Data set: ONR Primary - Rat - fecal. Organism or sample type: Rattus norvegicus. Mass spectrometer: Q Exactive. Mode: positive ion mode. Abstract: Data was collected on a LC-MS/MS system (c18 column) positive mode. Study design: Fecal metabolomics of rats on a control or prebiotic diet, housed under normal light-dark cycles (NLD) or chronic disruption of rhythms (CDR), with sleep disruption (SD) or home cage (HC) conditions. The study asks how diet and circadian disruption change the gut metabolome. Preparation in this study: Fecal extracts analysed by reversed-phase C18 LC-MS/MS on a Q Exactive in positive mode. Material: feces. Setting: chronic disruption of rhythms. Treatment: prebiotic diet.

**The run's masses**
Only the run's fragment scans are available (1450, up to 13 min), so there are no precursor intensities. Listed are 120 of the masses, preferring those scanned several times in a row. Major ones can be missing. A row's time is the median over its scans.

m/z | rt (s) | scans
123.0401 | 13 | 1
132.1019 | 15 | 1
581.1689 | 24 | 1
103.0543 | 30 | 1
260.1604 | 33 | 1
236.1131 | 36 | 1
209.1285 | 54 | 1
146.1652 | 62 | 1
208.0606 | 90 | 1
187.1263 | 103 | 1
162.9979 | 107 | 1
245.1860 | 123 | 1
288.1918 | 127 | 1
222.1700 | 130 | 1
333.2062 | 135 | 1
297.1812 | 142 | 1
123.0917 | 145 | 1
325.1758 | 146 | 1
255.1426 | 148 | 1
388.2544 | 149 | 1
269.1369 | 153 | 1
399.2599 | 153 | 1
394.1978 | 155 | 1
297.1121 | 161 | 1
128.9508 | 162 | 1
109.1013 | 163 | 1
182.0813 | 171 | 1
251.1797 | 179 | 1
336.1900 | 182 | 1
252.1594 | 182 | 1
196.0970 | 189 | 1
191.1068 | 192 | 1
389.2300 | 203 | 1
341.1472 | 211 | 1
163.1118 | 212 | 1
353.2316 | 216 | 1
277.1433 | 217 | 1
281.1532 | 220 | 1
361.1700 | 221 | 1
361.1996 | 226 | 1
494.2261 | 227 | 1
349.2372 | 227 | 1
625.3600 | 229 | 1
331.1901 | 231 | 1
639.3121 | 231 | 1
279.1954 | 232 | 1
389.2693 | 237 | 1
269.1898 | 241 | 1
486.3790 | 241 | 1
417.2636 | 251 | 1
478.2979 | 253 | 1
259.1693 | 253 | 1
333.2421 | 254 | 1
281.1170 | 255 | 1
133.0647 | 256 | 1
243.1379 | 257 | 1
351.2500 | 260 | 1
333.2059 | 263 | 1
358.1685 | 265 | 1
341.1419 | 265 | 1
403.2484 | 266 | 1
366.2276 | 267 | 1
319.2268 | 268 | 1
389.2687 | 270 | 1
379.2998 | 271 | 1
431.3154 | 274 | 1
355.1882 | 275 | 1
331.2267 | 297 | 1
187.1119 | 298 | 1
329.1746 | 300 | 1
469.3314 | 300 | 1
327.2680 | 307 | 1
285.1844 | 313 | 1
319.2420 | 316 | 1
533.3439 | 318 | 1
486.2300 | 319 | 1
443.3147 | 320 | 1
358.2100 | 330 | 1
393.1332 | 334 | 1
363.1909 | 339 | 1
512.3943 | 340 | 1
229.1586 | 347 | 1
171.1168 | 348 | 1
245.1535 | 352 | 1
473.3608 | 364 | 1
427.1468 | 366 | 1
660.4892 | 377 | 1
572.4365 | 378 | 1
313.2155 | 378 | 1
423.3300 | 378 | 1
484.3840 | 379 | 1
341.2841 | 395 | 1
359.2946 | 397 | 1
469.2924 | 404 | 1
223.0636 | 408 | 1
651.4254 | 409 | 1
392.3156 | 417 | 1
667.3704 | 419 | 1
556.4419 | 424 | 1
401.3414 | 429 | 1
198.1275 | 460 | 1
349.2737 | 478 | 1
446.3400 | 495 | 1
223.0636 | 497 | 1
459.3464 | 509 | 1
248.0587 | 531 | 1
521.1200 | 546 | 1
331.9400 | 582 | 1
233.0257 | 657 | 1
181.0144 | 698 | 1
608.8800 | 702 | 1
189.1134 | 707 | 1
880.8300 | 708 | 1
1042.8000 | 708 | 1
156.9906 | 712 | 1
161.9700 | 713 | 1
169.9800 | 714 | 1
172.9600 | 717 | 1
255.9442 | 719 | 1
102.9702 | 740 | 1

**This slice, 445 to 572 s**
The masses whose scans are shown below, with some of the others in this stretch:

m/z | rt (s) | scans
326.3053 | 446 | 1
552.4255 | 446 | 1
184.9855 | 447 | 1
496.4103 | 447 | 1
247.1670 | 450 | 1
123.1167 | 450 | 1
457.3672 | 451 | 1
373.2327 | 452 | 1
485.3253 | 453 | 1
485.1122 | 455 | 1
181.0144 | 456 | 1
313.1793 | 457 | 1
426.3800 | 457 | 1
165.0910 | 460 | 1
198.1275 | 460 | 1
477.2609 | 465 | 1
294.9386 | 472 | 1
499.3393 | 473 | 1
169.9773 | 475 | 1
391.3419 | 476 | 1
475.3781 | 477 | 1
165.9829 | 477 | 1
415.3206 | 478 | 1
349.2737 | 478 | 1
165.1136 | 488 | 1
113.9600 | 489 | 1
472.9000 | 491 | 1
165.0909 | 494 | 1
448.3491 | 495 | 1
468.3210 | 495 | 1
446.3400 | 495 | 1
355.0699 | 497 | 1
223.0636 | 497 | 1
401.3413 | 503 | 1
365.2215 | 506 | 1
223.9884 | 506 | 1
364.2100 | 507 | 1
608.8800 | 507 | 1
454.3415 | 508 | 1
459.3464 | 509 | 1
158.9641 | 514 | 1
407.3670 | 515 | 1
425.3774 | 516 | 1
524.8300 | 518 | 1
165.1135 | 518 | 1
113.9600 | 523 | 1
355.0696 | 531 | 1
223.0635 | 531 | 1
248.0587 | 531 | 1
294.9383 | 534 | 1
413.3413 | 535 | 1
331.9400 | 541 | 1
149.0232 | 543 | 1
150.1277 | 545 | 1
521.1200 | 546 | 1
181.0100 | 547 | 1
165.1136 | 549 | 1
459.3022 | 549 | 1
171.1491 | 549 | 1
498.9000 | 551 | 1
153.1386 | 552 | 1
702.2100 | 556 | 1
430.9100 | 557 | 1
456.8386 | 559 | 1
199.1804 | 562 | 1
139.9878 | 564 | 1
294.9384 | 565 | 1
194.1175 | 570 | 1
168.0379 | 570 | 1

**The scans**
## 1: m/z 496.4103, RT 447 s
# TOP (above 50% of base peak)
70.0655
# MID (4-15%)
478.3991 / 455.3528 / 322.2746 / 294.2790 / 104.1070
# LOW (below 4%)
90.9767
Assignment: Best ion formula, uncertain: C28H54N3O4+. Confidence 0.76.
Peak assignments:
  70.0655 C4H8N+
  104.1070 C5H14NO+
  294.2790 C19H36NO+
  322.2746 C20H36NO2+
  478.3991 C28H52N3O3+ loss of H2O

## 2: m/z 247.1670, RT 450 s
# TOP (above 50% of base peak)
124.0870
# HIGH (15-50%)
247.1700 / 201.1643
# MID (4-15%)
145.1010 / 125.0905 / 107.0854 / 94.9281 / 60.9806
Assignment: Best ion formula, uncertain: C16H23O2+.

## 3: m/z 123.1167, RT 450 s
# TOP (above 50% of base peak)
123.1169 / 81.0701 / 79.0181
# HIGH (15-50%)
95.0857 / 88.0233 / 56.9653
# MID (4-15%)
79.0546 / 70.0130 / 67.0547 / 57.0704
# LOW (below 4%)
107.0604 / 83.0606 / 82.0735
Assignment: Composition C9H15+; not identified further. Confidence 1.00.
Peak assignments:
  57.0704 C4H9+ loss of C5H6
  67.0547 C5H7+ loss of C4H8
  79.0546 C6H7+ loss of C3H8
  81.0701 C6H9+ loss of C3H6
  95.0857 C7H11+ loss of C2H4
  123.1169 C9H15+ (precursor)

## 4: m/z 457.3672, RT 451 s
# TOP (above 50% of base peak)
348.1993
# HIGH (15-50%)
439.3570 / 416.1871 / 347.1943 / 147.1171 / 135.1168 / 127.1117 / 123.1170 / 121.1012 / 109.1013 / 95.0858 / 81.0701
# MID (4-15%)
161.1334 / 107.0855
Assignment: Composition C30H49O3+; not identified further. Confidence 1.00.
Peak assignments:
  81.0701 C6H9+
  95.0858 C7H11+
  107.0855 C8H11+
  109.1013 C8H13+
  121.1012 C9H13+
  123.1170 C9H15+
  127.1117 C8H15O+
  135.1168 C10H15+
  147.1171 C11H15+
  161.1334 C12H17+
  439.3570 C30H47O2+ loss of H2O

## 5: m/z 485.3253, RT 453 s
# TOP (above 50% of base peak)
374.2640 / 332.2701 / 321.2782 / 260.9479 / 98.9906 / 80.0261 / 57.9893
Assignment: Ion C30H45O5+, likely [M+H]+ of C30H44O5; structure open.

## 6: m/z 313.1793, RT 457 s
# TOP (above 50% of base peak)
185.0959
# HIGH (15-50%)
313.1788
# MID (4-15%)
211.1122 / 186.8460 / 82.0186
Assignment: Composition C20H25O3+; not identified further. Confidence 0.92. Class: Prenol lipids.
Peak assignments:
  185.0959 C13H13O+
  211.1122 C15H15O+
  313.1788 C20H25O3+ (precursor)

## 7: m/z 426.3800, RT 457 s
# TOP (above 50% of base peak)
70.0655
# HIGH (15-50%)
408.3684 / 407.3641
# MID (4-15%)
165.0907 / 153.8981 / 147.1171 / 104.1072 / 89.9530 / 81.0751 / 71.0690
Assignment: By mass alone: 147.1171 C11H15+, 104.1072 C5H14NO+, 70.0655 C4H8N+.

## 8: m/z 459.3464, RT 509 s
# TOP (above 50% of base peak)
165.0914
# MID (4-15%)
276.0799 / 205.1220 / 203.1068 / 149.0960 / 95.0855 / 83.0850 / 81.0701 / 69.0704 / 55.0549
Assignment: Ion C29H47O4+, likely [M+H]+ of C29H46O4; structure open. Confidence 0.84. Class: Prenol lipids.
Ranked candidates for C29H46O4 [M+H]+:
  CC(=CCCC(C)CCCC(C)CCCC1(C)CCc2c(C)c(O)c(C)c(C)c2O1)C(=O)O (in silico) 0.09
  Cc1c(C)c2c(c(C=O)c1O)CCC(C)(C(=O)CCC(C)CCCC(C)CCCC(C)C)O2 0.07
  Cc1c(C)c2c(c(C)c1OCCCCC(=O)O)CCC(C)(C=CCC(C)CCCC(C)C)O2 0.04
  none of these 0.80
Peak assignments:
  55.0549 C4H7+
  69.0704 C5H9+
  81.0701 C6H9+
  83.0850 C6H11+
  95.0855 C7H11+
  149.0960 C10H13O+
  165.0914 C10H13O2+
  203.1068 C13H15O2+
  205.1220 C13H17O2+

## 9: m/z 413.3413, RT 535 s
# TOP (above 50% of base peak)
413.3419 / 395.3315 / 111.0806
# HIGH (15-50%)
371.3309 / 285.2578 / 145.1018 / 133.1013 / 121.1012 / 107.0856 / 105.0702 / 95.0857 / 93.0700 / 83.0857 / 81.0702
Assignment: Composition C28H45O2+; not identified further. Confidence 1.00.
Peak assignments:
  81.0702 C6H9+
  83.0857 C6H11+
  93.0700 C7H9+
  95.0857 C7H11+
  105.0702 C8H9+
  107.0856 C8H11+
  111.0806 C7H11O+
  121.1012 C9H13+
  133.1013 C10H13+
  145.1018 C11H13+
  285.2578 C21H33+
  371.3309 C26H43O+ loss of C2H2O
  395.3315 C28H43O+ loss of H2O
  413.3419 C28H45O2+ (precursor)

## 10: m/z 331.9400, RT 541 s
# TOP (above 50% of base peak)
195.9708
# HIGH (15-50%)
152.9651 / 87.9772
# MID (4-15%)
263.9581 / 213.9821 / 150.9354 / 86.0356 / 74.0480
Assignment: Likely inorganic or metal-containing ion. Confidence 0.80.

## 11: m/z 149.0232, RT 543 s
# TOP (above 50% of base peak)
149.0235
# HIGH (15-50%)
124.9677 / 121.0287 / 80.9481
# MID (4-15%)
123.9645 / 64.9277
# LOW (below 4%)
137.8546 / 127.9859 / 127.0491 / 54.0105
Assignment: Composition C8H5O3+; not identified further.

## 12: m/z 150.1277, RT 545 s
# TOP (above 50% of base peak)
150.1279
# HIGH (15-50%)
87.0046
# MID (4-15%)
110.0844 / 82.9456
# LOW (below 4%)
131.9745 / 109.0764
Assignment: Best ion formula, uncertain: C10H16N+.

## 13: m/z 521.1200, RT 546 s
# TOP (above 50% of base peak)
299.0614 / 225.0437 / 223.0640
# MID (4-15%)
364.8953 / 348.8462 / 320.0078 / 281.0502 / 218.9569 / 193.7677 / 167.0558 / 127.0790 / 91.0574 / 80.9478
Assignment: Likely siloxane background ion. Confidence 0.95.

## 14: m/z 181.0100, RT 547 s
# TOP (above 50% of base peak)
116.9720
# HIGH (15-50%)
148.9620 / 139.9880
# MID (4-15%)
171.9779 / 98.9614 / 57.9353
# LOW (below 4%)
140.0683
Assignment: Likely inorganic or metal-containing ion. Confidence 0.80.

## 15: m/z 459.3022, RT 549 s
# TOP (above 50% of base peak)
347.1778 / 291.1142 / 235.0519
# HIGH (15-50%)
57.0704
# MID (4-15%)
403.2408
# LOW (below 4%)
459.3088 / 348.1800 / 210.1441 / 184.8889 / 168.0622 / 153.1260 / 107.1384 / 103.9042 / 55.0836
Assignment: Ion C28H44O3P+, likely [M+H]+ of C28H43O3P; structure open. Confidence 0.89. Class: Benzene and substituted derivatives.
Ranked candidates for C28H43O3P [M+H]+:
  bis(2,4-ditert-butylphenyl) hydrogen phosphite, CC(C)(C)c1ccc(OP(O)Oc2ccc(C(C)(C)C)cc2C(C)(C)C)c(C(C)(C)C)c1 0.49
  bis(3,5-ditert-butylphenyl) hydrogen phosphite, CC(C)(C)c1cc(OP(O)Oc2cc(C(C)(C)C)cc(C(C)(C)C)c2)cc(C(C)(C)C)c1 0.03
  bis(3,4-ditert-butylphenyl) hydrogen phosphite, CC(C)(C)c1ccc(OP(O)Oc2ccc(C(C)(C)C)c(C(C)(C)C)c2)cc1C(C)(C)C 0.03
  none of these 0.45
Peak assignments:
  57.0704 C4H9+
  235.0519 C12H12O3P+
  291.1142 C16H20O3P+
  347.1778 C20H28O3P+
  403.2408 C24H36O3P+ loss of C4H8

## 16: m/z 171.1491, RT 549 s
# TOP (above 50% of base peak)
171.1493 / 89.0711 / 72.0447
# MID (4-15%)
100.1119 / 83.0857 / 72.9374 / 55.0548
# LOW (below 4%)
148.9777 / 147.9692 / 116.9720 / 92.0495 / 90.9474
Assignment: [M+H]+ of C9H18N2O; best candidate, uncertain: 3-Cyclohexyl-1,1-dimethylurea, CN(C)C(=O)NC1CCCCC1. Confidence 0.59.
Ranked candidates for C9H18N2O [M+H]+:
  3-Cyclohexyl-1,1-dimethylurea, CN(C)C(=O)NC1CCCCC1 0.59
  none of these 0.41
Peak assignments:
  55.0548 C4H7+
  72.0447 C3H6NO+ loss of C6H13N
  83.0857 C6H11+ loss of C3H8N2O
  89.0711 C3H9N2O+ loss of C6H10
  100.1119 C6H14N+ loss of C3H5NO
  171.1493 C9H19N2O+ (precursor)

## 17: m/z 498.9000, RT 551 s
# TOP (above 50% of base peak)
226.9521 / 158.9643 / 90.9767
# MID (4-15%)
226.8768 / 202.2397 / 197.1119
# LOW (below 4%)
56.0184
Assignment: Likely salt cluster ion. Confidence 0.96.

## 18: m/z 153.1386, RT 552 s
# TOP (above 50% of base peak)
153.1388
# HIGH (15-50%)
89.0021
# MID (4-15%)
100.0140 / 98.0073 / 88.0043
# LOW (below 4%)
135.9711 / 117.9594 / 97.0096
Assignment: Composition C9H17N2+; not identified further. Another ion of the same compound would help confirm this.

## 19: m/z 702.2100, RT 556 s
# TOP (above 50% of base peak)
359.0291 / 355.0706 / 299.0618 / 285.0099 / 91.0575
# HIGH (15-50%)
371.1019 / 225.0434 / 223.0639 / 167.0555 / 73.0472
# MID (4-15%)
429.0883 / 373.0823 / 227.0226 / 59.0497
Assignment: Likely siloxane background ion. Confidence 0.95.

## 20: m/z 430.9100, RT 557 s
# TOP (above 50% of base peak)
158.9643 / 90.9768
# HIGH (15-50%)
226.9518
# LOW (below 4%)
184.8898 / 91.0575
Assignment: Likely salt cluster ion. Confidence 0.80.

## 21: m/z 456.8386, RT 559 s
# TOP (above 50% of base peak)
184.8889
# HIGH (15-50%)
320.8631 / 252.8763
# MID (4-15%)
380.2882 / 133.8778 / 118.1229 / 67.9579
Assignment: Likely inorganic or metal-containing ion. Confidence 0.80.

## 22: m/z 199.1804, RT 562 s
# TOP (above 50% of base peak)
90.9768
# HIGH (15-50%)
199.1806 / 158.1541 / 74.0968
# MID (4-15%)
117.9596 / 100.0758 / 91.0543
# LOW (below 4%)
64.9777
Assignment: Best ion formula, uncertain: C11H23N2O+.

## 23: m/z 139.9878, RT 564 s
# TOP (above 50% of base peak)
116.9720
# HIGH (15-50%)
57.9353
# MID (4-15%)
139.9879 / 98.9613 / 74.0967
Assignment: Likely inorganic or metal-containing ion. Confidence 0.80.

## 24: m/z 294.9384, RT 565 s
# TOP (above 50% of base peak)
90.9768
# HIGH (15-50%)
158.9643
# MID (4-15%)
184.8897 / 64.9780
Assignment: Likely salt cluster ion. Confidence 0.80.

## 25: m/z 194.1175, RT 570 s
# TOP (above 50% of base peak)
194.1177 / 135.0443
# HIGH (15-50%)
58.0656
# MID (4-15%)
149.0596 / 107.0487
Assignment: [M]+ of C11H16NO2; a weak lead is (4-carboxyphenyl)methyl-trimethylazanium, C[N+](C)(C)Cc1ccc(C(=O)O)cc1 or something close to it. Confidence 0.52.
Ranked candidates for C11H16NO2 [M]+:
  (4-carboxyphenyl)methyl-trimethylazanium, C[N+](C)(C)Cc1ccc(C(=O)O)cc1 0.35
  (3-carboxyphenyl)methyl-trimethylazanium, C[N+](C)(C)Cc1cccc(C(=O)O)c1 0.06
  none of these 0.59
Peak assignments:
  58.0656 C3H8N+
  107.0487 C7H7O+ loss of C4H9NO
  135.0443 C8H7O2+ loss of C3H9N
  149.0596 C9H9O2+ loss of C2H7N
  194.1177 C11H16NO2+ (precursor)

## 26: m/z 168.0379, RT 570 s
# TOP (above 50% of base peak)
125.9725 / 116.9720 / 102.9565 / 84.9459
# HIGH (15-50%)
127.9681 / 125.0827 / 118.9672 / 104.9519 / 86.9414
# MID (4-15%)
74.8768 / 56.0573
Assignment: Likely inorganic or metal-containing ion. Confidence 0.80.

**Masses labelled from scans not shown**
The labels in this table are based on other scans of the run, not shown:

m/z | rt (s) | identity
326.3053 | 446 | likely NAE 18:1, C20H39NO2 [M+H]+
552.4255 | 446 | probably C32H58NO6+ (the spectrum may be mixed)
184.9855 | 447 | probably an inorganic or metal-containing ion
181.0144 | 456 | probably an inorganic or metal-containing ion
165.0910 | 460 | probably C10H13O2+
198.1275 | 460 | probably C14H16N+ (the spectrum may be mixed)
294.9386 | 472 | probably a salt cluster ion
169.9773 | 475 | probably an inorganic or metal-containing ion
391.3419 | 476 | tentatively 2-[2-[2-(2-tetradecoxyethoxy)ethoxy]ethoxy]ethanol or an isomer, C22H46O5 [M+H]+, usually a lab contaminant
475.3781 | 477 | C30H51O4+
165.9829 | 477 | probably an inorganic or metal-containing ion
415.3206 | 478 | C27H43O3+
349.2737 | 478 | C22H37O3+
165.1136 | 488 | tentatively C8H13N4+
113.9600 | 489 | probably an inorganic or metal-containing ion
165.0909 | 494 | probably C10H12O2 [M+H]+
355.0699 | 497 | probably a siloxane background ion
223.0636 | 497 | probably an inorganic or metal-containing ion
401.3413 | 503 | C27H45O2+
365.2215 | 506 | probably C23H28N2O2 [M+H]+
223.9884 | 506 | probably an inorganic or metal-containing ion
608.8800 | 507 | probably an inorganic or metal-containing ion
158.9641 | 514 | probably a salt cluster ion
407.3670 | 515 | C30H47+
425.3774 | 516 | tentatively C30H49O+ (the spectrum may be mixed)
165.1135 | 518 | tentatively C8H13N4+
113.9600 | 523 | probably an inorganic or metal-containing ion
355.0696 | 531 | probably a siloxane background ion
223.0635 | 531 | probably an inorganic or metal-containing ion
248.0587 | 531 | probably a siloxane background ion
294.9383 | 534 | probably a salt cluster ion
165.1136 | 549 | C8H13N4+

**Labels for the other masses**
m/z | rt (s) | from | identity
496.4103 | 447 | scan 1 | tentatively C28H54N3O4+
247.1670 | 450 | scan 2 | tentatively C16H23O2+
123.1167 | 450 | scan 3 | C9H15+
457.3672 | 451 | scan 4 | C30H49O3+
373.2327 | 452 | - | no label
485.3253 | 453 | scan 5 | probably C30H44O5 [M+H]+
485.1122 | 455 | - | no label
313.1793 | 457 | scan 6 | C20H25O3+
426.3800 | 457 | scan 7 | no label
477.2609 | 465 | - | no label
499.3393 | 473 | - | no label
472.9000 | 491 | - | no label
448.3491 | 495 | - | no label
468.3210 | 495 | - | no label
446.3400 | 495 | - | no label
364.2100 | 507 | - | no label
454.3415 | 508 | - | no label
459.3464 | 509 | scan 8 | probably C29H46O4 [M+H]+
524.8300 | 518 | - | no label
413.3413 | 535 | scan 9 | C28H45O2+
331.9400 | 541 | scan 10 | probably an inorganic or metal-containing ion
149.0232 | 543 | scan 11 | probably C8H5O3+
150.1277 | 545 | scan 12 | tentatively C10H16N+
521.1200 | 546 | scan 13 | probably a siloxane background ion
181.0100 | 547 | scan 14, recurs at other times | probably an inorganic or metal-containing ion (perhaps background, or a peak's tail)
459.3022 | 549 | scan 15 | probably C28H43O3P [M+H]+
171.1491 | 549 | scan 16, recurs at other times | tentatively 3-Cyclohexyl-1,1-dimethylurea, C9H18N2O [M+H]+ (perhaps background, or a peak's tail)
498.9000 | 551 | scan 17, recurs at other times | probably a salt cluster ion (perhaps background, or a peak's tail)
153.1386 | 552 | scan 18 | probably C9H17N2+
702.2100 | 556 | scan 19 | probably a siloxane background ion
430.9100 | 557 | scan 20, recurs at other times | probably a salt cluster ion (perhaps background, or a peak's tail)
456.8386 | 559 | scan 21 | probably an inorganic or metal-containing ion
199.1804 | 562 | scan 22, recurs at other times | tentatively C11H23N2O+ (perhaps background, or a peak's tail)
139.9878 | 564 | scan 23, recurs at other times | probably an inorganic or metal-containing ion (perhaps background, or a peak's tail)
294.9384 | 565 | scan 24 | probably a salt cluster ion
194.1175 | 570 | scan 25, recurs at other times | tentatively (4-carboxyphenyl)methyl-trimethylazanium or an isomer, C11H16NO2 [M]+, usually a lab contaminant (perhaps background, or a peak's tail)
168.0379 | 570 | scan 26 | probably an inorganic or metal-containing ion